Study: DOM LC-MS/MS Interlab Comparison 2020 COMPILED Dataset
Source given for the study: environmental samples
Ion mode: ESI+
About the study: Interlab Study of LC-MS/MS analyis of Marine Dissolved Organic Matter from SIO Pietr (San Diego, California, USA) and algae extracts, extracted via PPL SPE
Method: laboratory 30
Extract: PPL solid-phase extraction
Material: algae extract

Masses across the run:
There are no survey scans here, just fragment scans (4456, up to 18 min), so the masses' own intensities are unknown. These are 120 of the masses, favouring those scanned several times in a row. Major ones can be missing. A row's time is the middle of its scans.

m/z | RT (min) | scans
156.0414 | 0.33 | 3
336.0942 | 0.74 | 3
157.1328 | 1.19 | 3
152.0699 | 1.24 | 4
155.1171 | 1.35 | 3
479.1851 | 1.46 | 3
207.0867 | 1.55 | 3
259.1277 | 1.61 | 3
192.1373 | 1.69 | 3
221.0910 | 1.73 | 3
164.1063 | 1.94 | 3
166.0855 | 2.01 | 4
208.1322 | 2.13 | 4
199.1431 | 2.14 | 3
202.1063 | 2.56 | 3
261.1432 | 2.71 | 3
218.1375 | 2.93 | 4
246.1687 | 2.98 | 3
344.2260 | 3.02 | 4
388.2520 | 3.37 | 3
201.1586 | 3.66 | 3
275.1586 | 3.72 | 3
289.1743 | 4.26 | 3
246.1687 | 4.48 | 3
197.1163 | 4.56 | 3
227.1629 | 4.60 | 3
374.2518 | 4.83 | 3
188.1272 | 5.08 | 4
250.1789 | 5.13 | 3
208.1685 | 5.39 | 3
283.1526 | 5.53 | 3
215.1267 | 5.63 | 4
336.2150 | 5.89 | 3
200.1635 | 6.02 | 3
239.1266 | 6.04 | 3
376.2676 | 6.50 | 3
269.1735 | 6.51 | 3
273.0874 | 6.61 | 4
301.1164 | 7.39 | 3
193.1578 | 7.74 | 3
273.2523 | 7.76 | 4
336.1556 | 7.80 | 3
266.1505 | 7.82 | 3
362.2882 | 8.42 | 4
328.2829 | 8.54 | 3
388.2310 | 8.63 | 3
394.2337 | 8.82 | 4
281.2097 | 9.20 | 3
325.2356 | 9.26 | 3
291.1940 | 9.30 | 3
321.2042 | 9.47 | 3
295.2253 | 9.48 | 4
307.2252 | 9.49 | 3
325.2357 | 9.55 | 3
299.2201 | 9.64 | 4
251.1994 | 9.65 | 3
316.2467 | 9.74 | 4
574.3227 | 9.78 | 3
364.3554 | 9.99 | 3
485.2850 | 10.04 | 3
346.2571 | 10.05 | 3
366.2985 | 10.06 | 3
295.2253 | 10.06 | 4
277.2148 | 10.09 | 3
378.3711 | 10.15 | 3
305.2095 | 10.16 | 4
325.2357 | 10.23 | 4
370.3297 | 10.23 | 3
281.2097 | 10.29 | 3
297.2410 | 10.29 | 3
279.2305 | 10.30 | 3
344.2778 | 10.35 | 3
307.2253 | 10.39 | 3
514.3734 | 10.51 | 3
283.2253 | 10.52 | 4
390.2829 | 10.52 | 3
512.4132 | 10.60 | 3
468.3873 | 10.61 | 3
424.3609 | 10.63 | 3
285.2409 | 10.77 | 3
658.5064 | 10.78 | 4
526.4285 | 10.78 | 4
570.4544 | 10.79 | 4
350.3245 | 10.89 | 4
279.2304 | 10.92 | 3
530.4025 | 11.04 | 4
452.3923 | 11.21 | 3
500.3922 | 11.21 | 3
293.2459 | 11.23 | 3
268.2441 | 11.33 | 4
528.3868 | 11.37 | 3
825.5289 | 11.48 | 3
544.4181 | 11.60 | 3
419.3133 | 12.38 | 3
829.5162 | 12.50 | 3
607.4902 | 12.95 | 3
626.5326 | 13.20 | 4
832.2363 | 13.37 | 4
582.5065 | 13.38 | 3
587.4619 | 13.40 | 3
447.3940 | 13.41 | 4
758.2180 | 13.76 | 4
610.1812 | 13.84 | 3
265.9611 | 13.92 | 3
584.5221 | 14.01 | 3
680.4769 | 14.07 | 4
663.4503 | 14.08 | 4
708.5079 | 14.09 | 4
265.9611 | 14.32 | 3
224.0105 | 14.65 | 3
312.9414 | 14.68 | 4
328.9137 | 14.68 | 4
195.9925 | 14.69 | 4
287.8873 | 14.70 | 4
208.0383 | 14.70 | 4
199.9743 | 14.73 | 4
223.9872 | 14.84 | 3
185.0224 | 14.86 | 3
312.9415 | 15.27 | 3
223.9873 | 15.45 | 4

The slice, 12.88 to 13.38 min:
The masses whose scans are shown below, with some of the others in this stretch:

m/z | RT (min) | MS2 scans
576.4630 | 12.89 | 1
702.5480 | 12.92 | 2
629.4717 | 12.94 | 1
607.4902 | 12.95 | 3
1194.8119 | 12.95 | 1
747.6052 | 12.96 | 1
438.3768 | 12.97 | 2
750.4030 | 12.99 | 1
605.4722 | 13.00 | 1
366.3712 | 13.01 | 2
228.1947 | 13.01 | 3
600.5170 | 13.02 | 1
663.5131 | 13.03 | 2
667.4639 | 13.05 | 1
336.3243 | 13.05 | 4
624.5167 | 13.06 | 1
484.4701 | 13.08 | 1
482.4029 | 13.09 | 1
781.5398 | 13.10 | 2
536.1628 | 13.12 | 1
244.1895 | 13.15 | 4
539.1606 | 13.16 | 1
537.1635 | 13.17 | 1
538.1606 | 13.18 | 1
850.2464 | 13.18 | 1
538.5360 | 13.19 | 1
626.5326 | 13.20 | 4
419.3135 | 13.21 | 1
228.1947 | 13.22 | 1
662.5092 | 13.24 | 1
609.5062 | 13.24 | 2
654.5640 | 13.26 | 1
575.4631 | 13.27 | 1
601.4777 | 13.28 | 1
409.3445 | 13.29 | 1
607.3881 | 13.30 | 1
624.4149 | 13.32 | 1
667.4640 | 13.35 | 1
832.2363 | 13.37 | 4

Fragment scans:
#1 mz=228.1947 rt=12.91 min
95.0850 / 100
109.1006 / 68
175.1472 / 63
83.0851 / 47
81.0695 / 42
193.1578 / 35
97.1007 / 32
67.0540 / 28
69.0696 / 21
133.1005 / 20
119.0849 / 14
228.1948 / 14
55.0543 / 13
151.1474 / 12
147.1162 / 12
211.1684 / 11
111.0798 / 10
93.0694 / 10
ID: Composition C13H26NO2+; not identified further. Estimated probability 1.00.
Peak formulas, by exact mass:
- m/z 228.1948 C13H26NO2+ (precursor)
- m/z 211.1684 C13H23O2+ (NH3 lost)
- m/z 193.1578 C13H21O+ (H2O + NH3 lost)
- m/z 175.1472 C13H19+ (2 H2O + NH3 lost)
- m/z 151.1474 C11H19+ (C2H7NO2 lost)
- m/z 147.1162 C11H15+
- m/z 133.1005 C10H13+
- m/z 119.0849 C9H11+
- m/z 111.0798 C7H11O+
- m/z 109.1006 C8H13+
- m/z 97.1007 C7H13+
- m/z 95.0850 C7H11+
- m/z 93.0694 C7H9+
- m/z 83.0851 C6H11+
- m/z 81.0695 C6H9+
- m/z 69.0696 C5H9+
- m/z 67.0540 C5H7+
- m/z 55.0543 C4H7+

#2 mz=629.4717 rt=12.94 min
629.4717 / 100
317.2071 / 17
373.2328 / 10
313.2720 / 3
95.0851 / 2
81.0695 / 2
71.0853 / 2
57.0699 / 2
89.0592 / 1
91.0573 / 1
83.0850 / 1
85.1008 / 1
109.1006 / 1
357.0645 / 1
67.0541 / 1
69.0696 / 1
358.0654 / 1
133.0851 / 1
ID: Tentative composition C37H66NaO6+.
Peak formulas, by exact mass:
- m/z 629.4717 C37H66NaO6+ (precursor)
- m/z 373.2328 C21H34NaO4+
- m/z 317.2071 C18H30NaO3+
- m/z 313.2720 C19H37O3+
- m/z 109.1006 C8H13+
- m/z 95.0851 C7H11+
- m/z 85.1008 C6H13+
- m/z 83.0850 C6H11+
- m/z 81.0695 C6H9+
- m/z 71.0853 C5H11+
- m/z 69.0696 C5H9+
- m/z 67.0541 C5H7+
- m/z 57.0699 C4H9+

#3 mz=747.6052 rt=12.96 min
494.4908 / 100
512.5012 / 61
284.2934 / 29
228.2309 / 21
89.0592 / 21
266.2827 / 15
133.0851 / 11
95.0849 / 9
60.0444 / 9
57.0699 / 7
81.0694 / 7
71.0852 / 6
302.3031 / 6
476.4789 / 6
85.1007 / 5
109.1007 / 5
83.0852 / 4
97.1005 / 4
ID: Tentative formulas, best first: C41H83N2O9+, score 0.67. Under C41H83N2O9+: assigned ions: 512.5012 C32H66NO3+, 494.4908 C32H64NO2+, 476.4789 C32H62NO+, 302.3031 C18H40NO2+, 284.2934 C18H38NO+, 266.2827 C18H36N+, 228.2309 C14H30NO+, 109.1007 C8H13+, 97.1005 C7H13+, 95.0849 C7H11+, 85.1007 C6H13+, 83.0852 C6H11+, 81.0694 C6H9+, 71.0852 C5H11+, 60.0444 C2H6NO+, 57.0699 C4H9+. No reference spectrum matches.

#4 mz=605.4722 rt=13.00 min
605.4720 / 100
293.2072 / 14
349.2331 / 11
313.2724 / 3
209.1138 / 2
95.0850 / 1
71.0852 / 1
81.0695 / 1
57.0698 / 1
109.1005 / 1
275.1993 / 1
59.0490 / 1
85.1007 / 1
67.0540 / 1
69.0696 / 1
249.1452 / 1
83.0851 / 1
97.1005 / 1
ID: Tentative composition C35H66NaO6+.
Peak formulas, by exact mass:
- m/z 605.4720 C35H66NaO6+ (precursor)
- m/z 349.2331 C19H34NaO4+
- m/z 313.2724 C19H37O3+
- m/z 293.2072 C16H30NaO3+
- m/z 275.1993 C18H27O2+
- m/z 249.1452 C13H22NaO3+
- m/z 209.1138 C10H18NaO3+
- m/z 109.1005 C8H13+
- m/z 97.1005 C7H13+
- m/z 95.0850 C7H11+
- m/z 85.1007 C6H13+
- m/z 83.0851 C6H11+
- m/z 81.0695 C6H9+
- m/z 71.0852 C5H11+
- m/z 69.0696 C5H9+
- m/z 67.0540 C5H7+
- m/z 59.0490 C3H7O+
- m/z 57.0698 C4H9+

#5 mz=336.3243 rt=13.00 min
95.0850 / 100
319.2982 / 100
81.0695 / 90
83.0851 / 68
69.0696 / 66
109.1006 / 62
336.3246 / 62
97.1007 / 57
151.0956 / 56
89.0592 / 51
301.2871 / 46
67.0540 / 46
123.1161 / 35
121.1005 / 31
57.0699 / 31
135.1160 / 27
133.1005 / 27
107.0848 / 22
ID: C22H42NO+; most likely C22H41NO as [M+H]+. No structure assigned. Estimated probability 0.92.
Peak formulas, by exact mass:
- m/z 336.3246 C22H42NO+ (precursor)
- m/z 319.2982 C22H39O+ (NH3 lost)
- m/z 301.2871 C22H37+ (H2O + NH3 lost)
- m/z 135.1160 C10H15+
- m/z 133.1005 C10H13+
- m/z 123.1161 C9H15+
- m/z 121.1005 C9H13+
- m/z 109.1006 C8H13+
- m/z 107.0848 C8H11+
- m/z 97.1007 C7H13+
- m/z 95.0850 C7H11+
- m/z 83.0851 C6H11+
- m/z 81.0695 C6H9+
- m/z 69.0696 C5H9+
- m/z 67.0540 C5H7+
- m/z 57.0699 C4H9+

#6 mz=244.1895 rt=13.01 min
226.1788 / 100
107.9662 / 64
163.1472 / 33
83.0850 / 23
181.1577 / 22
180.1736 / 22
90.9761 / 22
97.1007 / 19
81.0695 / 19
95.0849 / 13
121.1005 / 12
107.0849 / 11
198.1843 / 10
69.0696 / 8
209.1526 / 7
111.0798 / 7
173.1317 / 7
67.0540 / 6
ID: C13H26NO3+; most likely C13H25NO3 as [M+H]+. No structure assigned. Estimated probability 0.96.
Structure candidates for C13H25NO3 [M+H]+, most likely first:
- 0.12 13-amino-13-oxotridecanoic acid, NC(=O)CCCCCCCCCCCC(=O)O (in silico)
- 0.88 other
Peak formulas, by exact mass:
- m/z 226.1788 C13H24NO2+ (H2O lost)
- m/z 209.1526 C13H21O2+ (H2O + NH3 lost)
- m/z 198.1843 C12H24NO+ (CH2O2 lost)
- m/z 181.1577 C12H21O+ (CH5NO2 lost)
- m/z 180.1736 C12H22N+ (CH2O2 + H2O lost)
- m/z 173.1317 C13H17+
- m/z 163.1472 C12H19+
- m/z 121.1005 C9H13+
- m/z 111.0798 C7H11O+
- m/z 107.0849 C8H11+
- m/z 97.1007 C7H13+
- m/z 95.0849 C7H11+
- m/z 83.0850 C6H11+
- m/z 81.0695 C6H9+
- m/z 69.0696 C5H9+
- m/z 67.0540 C5H7+

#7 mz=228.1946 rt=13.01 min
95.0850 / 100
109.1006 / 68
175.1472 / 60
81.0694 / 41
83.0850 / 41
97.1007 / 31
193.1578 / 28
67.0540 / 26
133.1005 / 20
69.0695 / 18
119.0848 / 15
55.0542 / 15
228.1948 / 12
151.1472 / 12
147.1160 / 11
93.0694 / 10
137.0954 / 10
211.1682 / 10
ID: Composition C13H26NO2+; not identified further. Estimated probability 1.00.
Peak formulas, by exact mass:
- m/z 228.1948 C13H26NO2+ (precursor)
- m/z 211.1682 C13H23O2+ (NH3 lost)
- m/z 193.1578 C13H21O+ (H2O + NH3 lost)
- m/z 175.1472 C13H19+ (2 H2O + NH3 lost)
- m/z 151.1472 C11H19+ (C2H7NO2 lost)
- m/z 147.1160 C11H15+
- m/z 133.1005 C10H13+
- m/z 119.0848 C9H11+
- m/z 109.1006 C8H13+
- m/z 97.1007 C7H13+
- m/z 95.0850 C7H11+
- m/z 93.0694 C7H9+
- m/z 83.0850 C6H11+
- m/z 81.0694 C6H9+
- m/z 69.0695 C5H9+
- m/z 67.0540 C5H7+
- m/z 55.0542 C4H7+

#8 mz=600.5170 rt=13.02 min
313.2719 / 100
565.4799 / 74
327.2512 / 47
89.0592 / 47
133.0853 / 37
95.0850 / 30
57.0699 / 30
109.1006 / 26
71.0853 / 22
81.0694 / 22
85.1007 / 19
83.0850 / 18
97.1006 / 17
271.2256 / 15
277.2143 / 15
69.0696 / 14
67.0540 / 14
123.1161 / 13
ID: Tentative composition C35H70NO6+.
Peak formulas, by exact mass:
- m/z 565.4799 C35H65O5+ (H2O + NH3 lost)
- m/z 327.2512 C19H35O4+
- m/z 313.2719 C19H37O3+
- m/z 277.2143 C18H29O2+
- m/z 271.2256 C16H31O3+
- m/z 123.1161 C9H15+
- m/z 109.1006 C8H13+
- m/z 97.1006 C7H13+
- m/z 95.0850 C7H11+
- m/z 85.1007 C6H13+
- m/z 83.0850 C6H11+
- m/z 81.0694 C6H9+
- m/z 71.0853 C5H11+
- m/z 69.0696 C5H9+
- m/z 67.0540 C5H7+
- m/z 57.0699 C4H9+

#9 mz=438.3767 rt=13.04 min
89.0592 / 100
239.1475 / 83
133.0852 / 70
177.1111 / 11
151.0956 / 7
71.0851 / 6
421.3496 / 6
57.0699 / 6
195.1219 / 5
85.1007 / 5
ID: C23H52NO6+; most likely C23H48O6 as [M+NH4]+. No structure assigned. Estimated probability 0.95.
Structure candidates for C23H48O6 [M+NH4]+, most likely first:
- 0.22 2-[2-[2-[2-(2-tridecoxyethoxy)ethoxy]ethoxy]ethoxy]ethanol, CCCCCCCCCCCCCOCCOCCOCCOCCOCCO
- 0.05 CCCCCCCCCCCC(C)OCCOCCOCCOCCOCCO (in silico)
- 0.73 other
Peak formulas, by exact mass:
- m/z 421.3496 C23H49O6+ (NH3 lost)
- m/z 239.1475 C10H23O6+
- m/z 195.1219 C8H19O5+
- m/z 151.0956 C6H15O4+
- m/z 85.1007 C6H13+
- m/z 71.0851 C5H11+
- m/z 57.0699 C4H9+

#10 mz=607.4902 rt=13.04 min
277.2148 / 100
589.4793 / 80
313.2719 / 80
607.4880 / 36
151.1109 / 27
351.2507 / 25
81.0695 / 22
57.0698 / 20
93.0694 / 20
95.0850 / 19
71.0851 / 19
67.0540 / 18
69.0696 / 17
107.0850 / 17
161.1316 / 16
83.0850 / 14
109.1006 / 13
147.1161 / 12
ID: Tentative composition C37H67O6+.
Peak formulas, by exact mass:
- m/z 607.4880 C37H67O6+ (precursor)
- m/z 589.4793 C37H65O5+ (H2O lost)
- m/z 351.2507 C21H35O4+
- m/z 313.2719 C19H37O3+
- m/z 277.2148 C18H29O2+
- m/z 161.1316 C12H17+
- m/z 151.1109 C10H15O+
- m/z 147.1161 C11H15+
- m/z 109.1006 C8H13+
- m/z 107.0850 C8H11+
- m/z 95.0850 C7H11+
- m/z 93.0694 C7H9+
- m/z 83.0850 C6H11+
- m/z 81.0695 C6H9+
- m/z 71.0851 C5H11+
- m/z 69.0696 C5H9+
- m/z 67.0540 C5H7+
- m/z 57.0698 C4H9+

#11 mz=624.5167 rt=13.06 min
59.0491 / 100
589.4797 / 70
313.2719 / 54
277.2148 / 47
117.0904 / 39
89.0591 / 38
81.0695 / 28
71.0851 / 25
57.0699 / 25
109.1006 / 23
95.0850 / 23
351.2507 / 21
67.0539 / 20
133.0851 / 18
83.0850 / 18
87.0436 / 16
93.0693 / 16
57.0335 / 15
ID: Tentative composition C37H70NO6+.
Peak formulas, by exact mass:
- m/z 589.4797 C37H65O5+ (H2O + NH3 lost)
- m/z 351.2507 C21H35O4+
- m/z 313.2719 C19H37O3+
- m/z 277.2148 C18H29O2+
- m/z 117.0904 C6H13O2+
- m/z 109.1006 C8H13+
- m/z 95.0850 C7H11+
- m/z 93.0693 C7H9+
- m/z 87.0436 C4H7O2+
- m/z 83.0850 C6H11+
- m/z 81.0695 C6H9+
- m/z 71.0851 C5H11+
- m/z 67.0539 C5H7+
- m/z 59.0491 C3H7O+
- m/z 57.0699 C4H9+
- m/z 57.0335 C3H5O+

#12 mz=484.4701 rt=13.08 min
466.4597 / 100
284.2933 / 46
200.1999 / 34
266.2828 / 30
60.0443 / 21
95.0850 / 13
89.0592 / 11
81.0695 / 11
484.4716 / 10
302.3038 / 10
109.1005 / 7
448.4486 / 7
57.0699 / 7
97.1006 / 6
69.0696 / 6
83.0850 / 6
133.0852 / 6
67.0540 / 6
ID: C30H62NO3+; most likely C30H61NO3 as [M+H]+. No structure assigned. Estimated probability 0.99.
Peak formulas, by exact mass:
- m/z 484.4716 C30H62NO3+ (precursor)
- m/z 466.4597 C30H60NO2+ (H2O lost)
- m/z 448.4486 C30H58NO+ (2 H2O lost)
- m/z 302.3038 C18H40NO2+
- m/z 284.2933 C18H38NO+
- m/z 266.2828 C18H36N+
- m/z 200.1999 C12H26NO+
- m/z 109.1005 C8H13+
- m/z 97.1006 C7H13+
- m/z 95.0850 C7H11+
- m/z 83.0850 C6H11+
- m/z 81.0695 C6H9+
- m/z 69.0696 C5H9+
- m/z 67.0540 C5H7+
- m/z 60.0443 C2H6NO+
- m/z 57.0699 C4H9+

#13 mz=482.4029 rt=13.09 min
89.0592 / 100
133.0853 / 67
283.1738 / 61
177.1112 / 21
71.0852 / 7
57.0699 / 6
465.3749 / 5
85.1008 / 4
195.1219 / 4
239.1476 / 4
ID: C25H56NO7+; most likely C25H52O7 as [M+NH4]+. No structure assigned. Estimated probability 0.92. Class: Organooxygen compounds.
Structure candidates for C25H52O7 [M+NH4]+, most likely first:
- 0.28 CCCCCCCCCCCCCOCCOCCOCCOCCOCCOCCO
- 0.06 CCCCCCCCCCCC(C)OCCOCCOCCOCCOCCOCCO (in silico)
- 0.66 other
Peak formulas, by exact mass:
- m/z 465.3749 C25H53O7+ (NH3 lost)
- m/z 283.1738 C12H27O7+
- m/z 239.1476 C10H23O6+
- m/z 195.1219 C8H19O5+
- m/z 85.1008 C6H13+
- m/z 71.0852 C5H11+
- m/z 57.0699 C4H9+

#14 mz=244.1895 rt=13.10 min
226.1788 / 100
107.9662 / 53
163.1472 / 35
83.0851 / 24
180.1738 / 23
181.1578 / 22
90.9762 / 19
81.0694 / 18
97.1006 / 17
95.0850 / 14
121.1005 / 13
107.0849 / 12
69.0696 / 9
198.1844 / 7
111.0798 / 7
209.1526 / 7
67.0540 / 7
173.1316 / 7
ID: C13H26NO3+; most likely C13H25NO3 as [M+H]+. No structure assigned. Estimated probability 0.96.
Structure candidates for C13H25NO3 [M+H]+, most likely first:
- 0.12 13-amino-13-oxotridecanoic acid, NC(=O)CCCCCCCCCCCC(=O)O (in silico)
- 0.88 other
Peak formulas, by exact mass:
- m/z 226.1788 C13H24NO2+ (H2O lost)
- m/z 209.1526 C13H21O2+ (H2O + NH3 lost)
- m/z 198.1844 C12H24NO+ (CH2O2 lost)
- m/z 181.1578 C12H21O+ (CH5NO2 lost)
- m/z 180.1738 C12H22N+ (CH2O2 + H2O lost)
- m/z 173.1316 C13H17+
- m/z 163.1472 C12H19+
- m/z 121.1005 C9H13+
- m/z 111.0798 C7H11O+
- m/z 107.0849 C8H11+
- m/z 97.1006 C7H13+
- m/z 95.0850 C7H11+
- m/z 83.0851 C6H11+
- m/z 81.0694 C6H9+
- m/z 69.0696 C5H9+
- m/z 67.0540 C5H7+

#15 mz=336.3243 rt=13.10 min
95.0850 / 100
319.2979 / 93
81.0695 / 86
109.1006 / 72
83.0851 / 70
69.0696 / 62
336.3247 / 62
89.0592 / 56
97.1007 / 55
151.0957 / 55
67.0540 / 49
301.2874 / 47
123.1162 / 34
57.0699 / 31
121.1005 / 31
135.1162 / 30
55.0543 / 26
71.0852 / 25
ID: C22H42NO+; most likely C22H41NO as [M+H]+. No structure assigned. Estimated probability 0.92.
Peak formulas, by exact mass:
- m/z 336.3247 C22H42NO+ (precursor)
- m/z 319.2979 C22H39O+ (NH3 lost)
- m/z 301.2874 C22H37+ (H2O + NH3 lost)
- m/z 135.1162 C10H15+
- m/z 123.1162 C9H15+
- m/z 121.1005 C9H13+
- m/z 109.1006 C8H13+
- m/z 97.1007 C7H13+
- m/z 95.0850 C7H11+
- m/z 83.0851 C6H11+
- m/z 81.0695 C6H9+
- m/z 71.0852 C5H11+
- m/z 69.0696 C5H9+
- m/z 67.0540 C5H7+
- m/z 57.0699 C4H9+
- m/z 55.0543 C4H7+

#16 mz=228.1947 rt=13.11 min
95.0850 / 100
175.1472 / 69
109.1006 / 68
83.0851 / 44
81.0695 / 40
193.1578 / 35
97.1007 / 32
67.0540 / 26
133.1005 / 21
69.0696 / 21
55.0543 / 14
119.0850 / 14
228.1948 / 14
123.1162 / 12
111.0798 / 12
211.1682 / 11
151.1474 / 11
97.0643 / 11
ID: Composition C13H26NO2+; not identified further. Estimated probability 1.00. Class: Fatty Acyls.
Peak formulas, by exact mass:
- m/z 228.1948 C13H26NO2+ (precursor)
- m/z 211.1682 C13H23O2+ (NH3 lost)
- m/z 193.1578 C13H21O+ (H2O + NH3 lost)
- m/z 175.1472 C13H19+ (2 H2O + NH3 lost)
- m/z 151.1474 C11H19+ (C2H7NO2 lost)
- m/z 133.1005 C10H13+
- m/z 123.1162 C9H15+
- m/z 119.0850 C9H11+
- m/z 111.0798 C7H11O+
- m/z 109.1006 C8H13+
- m/z 97.1007 C7H13+
- m/z 97.0643 C6H9O+
- m/z 95.0850 C7H11+
- m/z 83.0851 C6H11+
- m/z 81.0695 C6H9+
- m/z 69.0696 C5H9+
- m/z 67.0540 C5H7+
- m/z 55.0543 C4H7+

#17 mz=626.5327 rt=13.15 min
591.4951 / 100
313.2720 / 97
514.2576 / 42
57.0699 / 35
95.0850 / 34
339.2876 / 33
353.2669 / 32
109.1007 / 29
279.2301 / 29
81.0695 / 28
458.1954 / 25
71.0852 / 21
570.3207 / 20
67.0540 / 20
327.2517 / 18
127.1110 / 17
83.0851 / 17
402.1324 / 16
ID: Tentative composition C37H72NO6+.
Peak formulas, by exact mass:
- m/z 591.4951 C37H67O5+ (H2O + NH3 lost)
- m/z 353.2669 C21H37O4+
- m/z 339.2876 C21H39O3+
- m/z 327.2517 C19H35O4+
- m/z 313.2720 C19H37O3+
- m/z 279.2301 C18H31O2+
- m/z 127.1110 C8H15O+
- m/z 109.1007 C8H13+
- m/z 95.0850 C7H11+
- m/z 83.0851 C6H11+
- m/z 81.0695 C6H9+
- m/z 71.0852 C5H11+
- m/z 67.0540 C5H7+
- m/z 57.0699 C4H9+

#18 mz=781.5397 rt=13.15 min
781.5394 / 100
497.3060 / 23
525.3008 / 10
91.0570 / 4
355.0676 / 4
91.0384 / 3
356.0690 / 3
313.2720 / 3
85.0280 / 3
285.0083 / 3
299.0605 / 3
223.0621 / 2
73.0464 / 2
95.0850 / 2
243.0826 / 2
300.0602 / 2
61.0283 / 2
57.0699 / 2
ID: By mass alone: 95.0850 C7H11+, 91.0384 C3H7O3+, 85.0280 C4H5O2+, 61.0283 C2H5O2+, 57.0699 C4H9+. No confident formula. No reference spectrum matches.

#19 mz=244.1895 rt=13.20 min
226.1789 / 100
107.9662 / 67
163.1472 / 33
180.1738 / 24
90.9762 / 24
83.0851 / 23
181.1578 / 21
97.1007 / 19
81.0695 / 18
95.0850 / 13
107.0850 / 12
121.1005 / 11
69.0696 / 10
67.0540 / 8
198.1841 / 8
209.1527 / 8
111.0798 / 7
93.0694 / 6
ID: C13H26NO3+; most likely C13H25NO3 as [M+H]+. No structure assigned. Estimated probability 0.93.
Structure candidates for C13H25NO3 [M+H]+, most likely first:
- 0.13 13-amino-13-oxotridecanoic acid, NC(=O)CCCCCCCCCCCC(=O)O (in silico)
- 0.05 N-Undecanoylglycine, CCCCCCCCCCC(=O)NCC(=O)O
- 0.82 other
Peak formulas, by exact mass:
- m/z 226.1789 C13H24NO2+ (H2O lost)
- m/z 209.1527 C13H21O2+ (H2O + NH3 lost)
- m/z 198.1841 C12H24NO+ (CH2O2 lost)
- m/z 181.1578 C12H21O+ (CH5NO2 lost)
- m/z 180.1738 C12H22N+ (CH2O2 + H2O lost)
- m/z 163.1472 C12H19+
- m/z 121.1005 C9H13+
- m/z 111.0798 C7H11O+
- m/z 107.0850 C8H11+
- m/z 97.1007 C7H13+
- m/z 95.0850 C7H11+
- m/z 93.0694 C7H9+
- m/z 83.0851 C6H11+
- m/z 81.0695 C6H9+
- m/z 69.0696 C5H9+
- m/z 67.0540 C5H7+

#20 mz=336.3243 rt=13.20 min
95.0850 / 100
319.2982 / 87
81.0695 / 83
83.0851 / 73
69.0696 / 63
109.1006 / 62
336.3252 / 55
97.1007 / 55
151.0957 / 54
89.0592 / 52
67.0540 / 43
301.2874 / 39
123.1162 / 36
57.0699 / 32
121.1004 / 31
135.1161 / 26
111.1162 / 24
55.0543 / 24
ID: C22H42NO+; most likely C22H41NO as [M+H]+. No structure assigned. Estimated probability 0.92.
Peak formulas, by exact mass:
- m/z 336.3252 C22H42NO+ (precursor)
- m/z 319.2982 C22H39O+ (NH3 lost)
- m/z 301.2874 C22H37+ (H2O + NH3 lost)
- m/z 135.1161 C10H15+
- m/z 123.1162 C9H15+
- m/z 121.1004 C9H13+
- m/z 111.1162 C8H15+
- m/z 109.1006 C8H13+
- m/z 97.1007 C7H13+
- m/z 95.0850 C7H11+
- m/z 83.0851 C6H11+
- m/z 81.0695 C6H9+
- m/z 69.0696 C5H9+
- m/z 67.0540 C5H7+
- m/z 57.0699 C4H9+
- m/z 55.0543 C4H7+

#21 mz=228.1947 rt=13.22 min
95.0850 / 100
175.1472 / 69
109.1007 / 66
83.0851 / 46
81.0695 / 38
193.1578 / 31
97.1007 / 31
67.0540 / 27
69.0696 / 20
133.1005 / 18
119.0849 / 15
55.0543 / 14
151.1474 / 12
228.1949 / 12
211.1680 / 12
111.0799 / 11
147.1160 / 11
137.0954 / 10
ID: Composition C13H26NO2+; not identified further. Estimated probability 1.00.
Peak formulas, by exact mass:
- m/z 228.1949 C13H26NO2+ (precursor)
- m/z 211.1680 C13H23O2+ (NH3 lost)
- m/z 193.1578 C13H21O+ (H2O + NH3 lost)
- m/z 175.1472 C13H19+ (2 H2O + NH3 lost)
- m/z 151.1474 C11H19+ (C2H7NO2 lost)
- m/z 147.1160 C11H15+
- m/z 133.1005 C10H13+
- m/z 119.0849 C9H11+
- m/z 111.0799 C7H11O+
- m/z 109.1007 C8H13+
- m/z 97.1007 C7H13+
- m/z 95.0850 C7H11+
- m/z 83.0851 C6H11+
- m/z 81.0695 C6H9+
- m/z 69.0696 C5H9+
- m/z 67.0540 C5H7+
- m/z 55.0543 C4H7+

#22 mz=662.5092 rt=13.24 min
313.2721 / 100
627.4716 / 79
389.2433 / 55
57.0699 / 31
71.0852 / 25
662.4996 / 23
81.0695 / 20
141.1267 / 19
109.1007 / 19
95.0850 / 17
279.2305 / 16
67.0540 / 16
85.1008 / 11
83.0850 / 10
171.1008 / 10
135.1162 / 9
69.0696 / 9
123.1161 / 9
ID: Neutral losses: H2O + NH3 to 627.4716. Tentative formulas, best first: C36H73NO7P+, score 0.84. Top candidate: [M+H]+ of C36H72NO7P. Under C36H73NO7P+: peaks explained: 627.4716 C36H68O6P+, 389.2433 C20H38O5P+, 313.2721 C19H37O3+, 279.2305 C18H31O2+, 171.1008 C9H15O3+, 141.1267 C9H17O+, 135.1162 C10H15+, 123.1161 C9H15+, 109.1007 C8H13+, 95.0850 C7H11+, 85.1008 C6H13+, 83.0850 C6H11+, 81.0695 C6H9+, 71.0852 C5H11+, 69.0696 C5H9+, 67.0540 C5H7+, 57.0699 C4H9+. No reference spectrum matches.

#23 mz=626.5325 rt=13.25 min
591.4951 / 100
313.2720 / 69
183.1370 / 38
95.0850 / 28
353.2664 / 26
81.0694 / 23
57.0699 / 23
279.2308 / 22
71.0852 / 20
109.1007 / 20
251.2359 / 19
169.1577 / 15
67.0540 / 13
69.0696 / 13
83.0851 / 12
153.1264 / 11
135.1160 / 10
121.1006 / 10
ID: C37H72NO6+; most likely C37H68O6 as [M+NH4]+. No structure assigned. Estimated probability 0.99.
Peak formulas, by exact mass:
- m/z 591.4951 C37H67O5+ (H2O + NH3 lost)
- m/z 353.2664 C21H37O4+
- m/z 313.2720 C19H37O3+
- m/z 279.2308 C18H31O2+
- m/z 251.2359 C17H31O+
- m/z 183.1370 C11H19O2+
- m/z 169.1577 C11H21O+
- m/z 153.1264 C10H17O+
- m/z 135.1160 C10H15+
- m/z 121.1006 C9H13+
- m/z 109.1007 C8H13+
- m/z 95.0850 C7H11+
- m/z 83.0851 C6H11+
- m/z 81.0694 C6H9+
- m/z 71.0852 C5H11+
- m/z 69.0696 C5H9+
- m/z 67.0540 C5H7+
- m/z 57.0699 C4H9+

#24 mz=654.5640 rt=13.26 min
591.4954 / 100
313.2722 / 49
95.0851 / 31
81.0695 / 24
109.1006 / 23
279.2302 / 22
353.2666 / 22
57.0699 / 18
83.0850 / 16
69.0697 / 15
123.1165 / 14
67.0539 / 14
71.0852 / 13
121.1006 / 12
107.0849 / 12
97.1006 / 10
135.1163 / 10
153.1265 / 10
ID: Tentative composition C39H76NO6+.
Peak formulas, by exact mass:
- m/z 591.4954 C37H67O5+
- m/z 353.2666 C21H37O4+
- m/z 313.2722 C19H37O3+
- m/z 279.2302 C18H31O2+
- m/z 153.1265 C10H17O+
- m/z 135.1163 C10H15+
- m/z 123.1165 C9H15+
- m/z 121.1006 C9H13+
- m/z 109.1006 C8H13+
- m/z 107.0849 C8H11+
- m/z 97.1006 C7H13+
- m/z 95.0851 C7H11+
- m/z 83.0850 C6H11+
- m/z 81.0695 C6H9+
- m/z 71.0852 C5H11+
- m/z 69.0697 C5H9+
- m/z 67.0539 C5H7+
- m/z 57.0699 C4H9+

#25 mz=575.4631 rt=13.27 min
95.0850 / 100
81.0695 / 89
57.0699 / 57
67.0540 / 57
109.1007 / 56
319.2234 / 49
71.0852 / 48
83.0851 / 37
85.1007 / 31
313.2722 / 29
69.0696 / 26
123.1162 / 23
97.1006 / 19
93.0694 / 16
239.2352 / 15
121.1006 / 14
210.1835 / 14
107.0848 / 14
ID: Tentative composition C36H63O5+.
Peak formulas, by exact mass:
- m/z 313.2722 C19H37O3+
- m/z 239.2352 C16H31O+
- m/z 123.1162 C9H15+
- m/z 121.1006 C9H13+
- m/z 109.1007 C8H13+
- m/z 107.0848 C8H11+
- m/z 97.1006 C7H13+
- m/z 95.0850 C7H11+
- m/z 93.0694 C7H9+
- m/z 85.1007 C6H13+
- m/z 83.0851 C6H11+
- m/z 81.0695 C6H9+
- m/z 71.0852 C5H11+
- m/z 69.0696 C5H9+
- m/z 67.0540 C5H7+
- m/z 57.0699 C4H9+

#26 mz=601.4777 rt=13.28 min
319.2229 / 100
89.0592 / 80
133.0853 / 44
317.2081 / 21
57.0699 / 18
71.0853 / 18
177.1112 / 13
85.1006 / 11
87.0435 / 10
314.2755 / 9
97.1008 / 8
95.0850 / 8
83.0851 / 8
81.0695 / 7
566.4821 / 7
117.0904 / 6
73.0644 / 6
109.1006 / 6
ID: By mass alone: 133.0853 C6H13O3+, 117.0904 C6H13O2+, 109.1006 C8H13+, 97.1008 C7H13+, 95.0850 C7H11+, 89.0592 C4H9O2+, 87.0435 C4H7O2+, 85.1006 C6H13+, 83.0851 C6H11+, 81.0695 C6H9+, 73.0644 C4H9O+, 71.0853 C5H11+, 57.0699 C4H9+. No confident formula. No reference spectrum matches.

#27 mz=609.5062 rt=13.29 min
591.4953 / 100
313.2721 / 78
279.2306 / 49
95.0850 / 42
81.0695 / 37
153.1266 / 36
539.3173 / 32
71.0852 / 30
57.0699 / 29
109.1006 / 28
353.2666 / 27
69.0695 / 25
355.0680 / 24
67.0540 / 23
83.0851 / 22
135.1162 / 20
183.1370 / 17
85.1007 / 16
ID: Comes out with scan 23, and together they fit one molecule, C37H68O6, as [M+NH4]+ there and [M+H]+ here. The ion is then C37H69O6+.
Peak formulas, by exact mass:
- m/z 591.4953 C37H67O5+ (H2O lost)
- m/z 353.2666 C21H37O4+
- m/z 313.2721 C19H37O3+
- m/z 279.2306 C18H31O2+
- m/z 183.1370 C11H19O2+
- m/z 153.1266 C10H17O+
- m/z 135.1162 C10H15+
- m/z 109.1006 C8H13+
- m/z 95.0850 C7H11+
- m/z 85.1007 C6H13+
- m/z 83.0851 C6H11+
- m/z 81.0695 C6H9+
- m/z 71.0852 C5H11+
- m/z 69.0695 C5H9+
- m/z 67.0540 C5H7+
- m/z 57.0699 C4H9+

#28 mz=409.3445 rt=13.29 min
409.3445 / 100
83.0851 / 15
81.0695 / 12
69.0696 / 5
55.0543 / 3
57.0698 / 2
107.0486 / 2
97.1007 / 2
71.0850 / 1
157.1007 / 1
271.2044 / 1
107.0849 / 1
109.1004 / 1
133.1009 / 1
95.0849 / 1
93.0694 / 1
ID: Composition C29H45O+; not identified further. Estimated probability 0.99. Class: Steroids and steroid derivatives.
Peak formulas, by exact mass:
- m/z 409.3445 C29H45O+ (precursor)
- m/z 271.2044 C19H27O+
- m/z 157.1007 C12H13+
- m/z 133.1009 C10H13+
- m/z 109.1004 C8H13+
- m/z 107.0849 C8H11+
- m/z 107.0486 C7H7O+
- m/z 97.1007 C7H13+
- m/z 95.0849 C7H11+
- m/z 93.0694 C7H9+
- m/z 83.0851 C6H11+
- m/z 81.0695 C6H9+
- m/z 71.0850 C5H11+
- m/z 69.0696 C5H9+
- m/z 57.0698 C4H9+
- m/z 55.0543 C4H7+

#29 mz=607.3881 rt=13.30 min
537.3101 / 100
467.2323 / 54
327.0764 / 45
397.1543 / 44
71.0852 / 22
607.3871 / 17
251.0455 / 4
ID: C38H56O4P+; most likely C38H55O4P as [M+H]+. No structure assigned. Estimated probability 0.95. Class: Organic phosphoric acids and derivatives.
Structure candidates for C38H55O4P [M+H]+, most likely first:
- 0.11 CCC(C)(C)c1ccc(OP(=O)(Oc2ccccc2)Oc2ccc(C(C)(C)CC)cc2C(C)(C)CC)c(C(C)(C)CC)c1 (in silico)
- 0.05 CCC(C)(C)c1ccc(OP(=O)(Oc2ccc(C(C)(C)CC)cc2)Oc2ccc(C(C)(C)CC)cc2C(C)(C)CC)cc1 (in silico)
- 0.84 other
Peak formulas, by exact mass:
- m/z 607.3871 C38H56O4P+ (precursor)
- m/z 537.3101 C33H46O4P+ (C5H10 lost)
- m/z 467.2323 C28H36O4P+
- m/z 397.1543 C23H26O4P+
- m/z 327.0764 C18H16O4P+
- m/z 251.0455 C12H12O4P+
- m/z 71.0852 C5H11+

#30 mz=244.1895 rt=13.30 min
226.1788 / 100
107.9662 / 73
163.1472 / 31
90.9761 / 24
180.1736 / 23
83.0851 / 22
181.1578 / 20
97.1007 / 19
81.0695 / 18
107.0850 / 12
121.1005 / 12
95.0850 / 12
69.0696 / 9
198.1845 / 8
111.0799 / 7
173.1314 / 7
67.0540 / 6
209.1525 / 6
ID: C13H26NO3+; most likely C13H25NO3 as [M+H]+. No structure assigned. Estimated probability 0.93.
Structure candidates for C13H25NO3 [M+H]+, most likely first:
- 0.13 13-amino-13-oxotridecanoic acid, NC(=O)CCCCCCCCCCCC(=O)O (in silico)
- 0.05 N-Undecanoylglycine, CCCCCCCCCCC(=O)NCC(=O)O
- 0.82 other
Peak formulas, by exact mass:
- m/z 226.1788 C13H24NO2+ (H2O lost)
- m/z 209.1525 C13H21O2+ (H2O + NH3 lost)
- m/z 198.1845 C12H24NO+ (CH2O2 lost)
- m/z 181.1578 C12H21O+ (CH5NO2 lost)
- m/z 180.1736 C12H22N+ (CH2O2 + H2O lost)
- m/z 173.1314 C13H17+
- m/z 163.1472 C12H19+
- m/z 121.1005 C9H13+
- m/z 111.0799 C7H11O+
- m/z 107.0850 C8H11+
- m/z 97.1007 C7H13+
- m/z 95.0850 C7H11+
- m/z 83.0851 C6H11+
- m/z 81.0695 C6H9+
- m/z 69.0696 C5H9+
- m/z 67.0540 C5H7+

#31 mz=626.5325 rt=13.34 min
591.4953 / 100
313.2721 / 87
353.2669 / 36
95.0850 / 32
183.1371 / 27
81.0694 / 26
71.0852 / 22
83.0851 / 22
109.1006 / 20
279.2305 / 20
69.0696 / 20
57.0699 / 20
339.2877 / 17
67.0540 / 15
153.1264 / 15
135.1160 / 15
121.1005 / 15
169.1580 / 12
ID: C37H72NO6+; most likely C37H68O6 as [M+NH4]+. No structure assigned. Estimated probability 1.00.
Peak formulas, by exact mass:
- m/z 591.4953 C37H67O5+ (H2O + NH3 lost)
- m/z 353.2669 C21H37O4+
- m/z 339.2877 C21H39O3+
- m/z 313.2721 C19H37O3+
- m/z 279.2305 C18H31O2+
- m/z 183.1371 C11H19O2+
- m/z 169.1580 C11H21O+
- m/z 153.1264 C10H17O+
- m/z 135.1160 C10H15+
- m/z 121.1005 C9H13+
- m/z 109.1006 C8H13+
- m/z 95.0850 C7H11+
- m/z 83.0851 C6H11+
- m/z 81.0694 C6H9+
- m/z 71.0852 C5H11+
- m/z 69.0696 C5H9+
- m/z 67.0540 C5H7+
- m/z 57.0699 C4H9+

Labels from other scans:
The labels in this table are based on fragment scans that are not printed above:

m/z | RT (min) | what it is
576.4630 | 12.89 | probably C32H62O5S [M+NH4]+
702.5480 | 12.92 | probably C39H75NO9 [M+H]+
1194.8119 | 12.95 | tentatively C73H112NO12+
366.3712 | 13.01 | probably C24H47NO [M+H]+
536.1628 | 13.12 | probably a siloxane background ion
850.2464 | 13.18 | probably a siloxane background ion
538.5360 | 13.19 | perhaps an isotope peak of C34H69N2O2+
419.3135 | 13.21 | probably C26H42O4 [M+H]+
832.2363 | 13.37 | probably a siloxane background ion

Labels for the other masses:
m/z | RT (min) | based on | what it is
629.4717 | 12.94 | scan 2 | tentatively C37H66NaO6+
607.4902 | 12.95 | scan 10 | tentatively C37H67O6+
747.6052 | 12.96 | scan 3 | unknown
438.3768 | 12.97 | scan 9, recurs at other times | probably C23H48O6 [M+NH4]+ (perhaps background, or a peak's tail)
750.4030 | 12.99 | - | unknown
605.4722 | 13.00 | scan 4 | tentatively C35H66NaO6+
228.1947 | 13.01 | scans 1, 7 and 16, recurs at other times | C13H26NO2+ (perhaps background, or a peak's tail)
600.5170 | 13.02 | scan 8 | tentatively C35H70NO6+
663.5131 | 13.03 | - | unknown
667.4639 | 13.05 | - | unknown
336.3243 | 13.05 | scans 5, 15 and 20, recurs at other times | probably C22H41NO [M+H]+ (perhaps background, or a peak's tail)
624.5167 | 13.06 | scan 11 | tentatively C37H70NO6+
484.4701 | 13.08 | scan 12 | probably C30H61NO3 [M+H]+
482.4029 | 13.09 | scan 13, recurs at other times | probably C25H52O7 [M+NH4]+ (perhaps background, or a peak's tail)
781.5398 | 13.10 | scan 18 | unknown
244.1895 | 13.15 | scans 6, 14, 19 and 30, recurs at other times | probably C13H25NO3 [M+H]+ (perhaps background, or a peak's tail)
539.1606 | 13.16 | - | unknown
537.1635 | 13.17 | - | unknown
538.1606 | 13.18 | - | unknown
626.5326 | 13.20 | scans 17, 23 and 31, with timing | probably [M+NH4]+ of the molecule that gives 609.5062 (C37H68O6)
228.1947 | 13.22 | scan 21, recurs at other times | C13H26NO2+ (perhaps background, or a peak's tail)
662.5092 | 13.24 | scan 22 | unknown
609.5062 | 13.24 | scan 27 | probably C37H68O6 [M+H]+
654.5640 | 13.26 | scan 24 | tentatively C39H76NO6+
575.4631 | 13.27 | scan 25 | tentatively C36H63O5+
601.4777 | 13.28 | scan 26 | unknown
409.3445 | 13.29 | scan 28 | C29H45O+
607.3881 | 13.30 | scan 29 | probably C38H55O4P [M+H]+
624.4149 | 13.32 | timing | probably [M+NH4]+ of the molecule that gives 607.3881 (C38H55O4P)
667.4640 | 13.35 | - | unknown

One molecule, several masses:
- At 13.24 min, 2 masses probably come from one molecule, C37H68O6: 609.5062 [M+H]+ and 626.5326 [M+NH4]+.
- At 13.30 min, 2 masses probably come from one molecule, C38H55O4P: 607.3881 [M+H]+ and 624.4149 [M+NH4]+.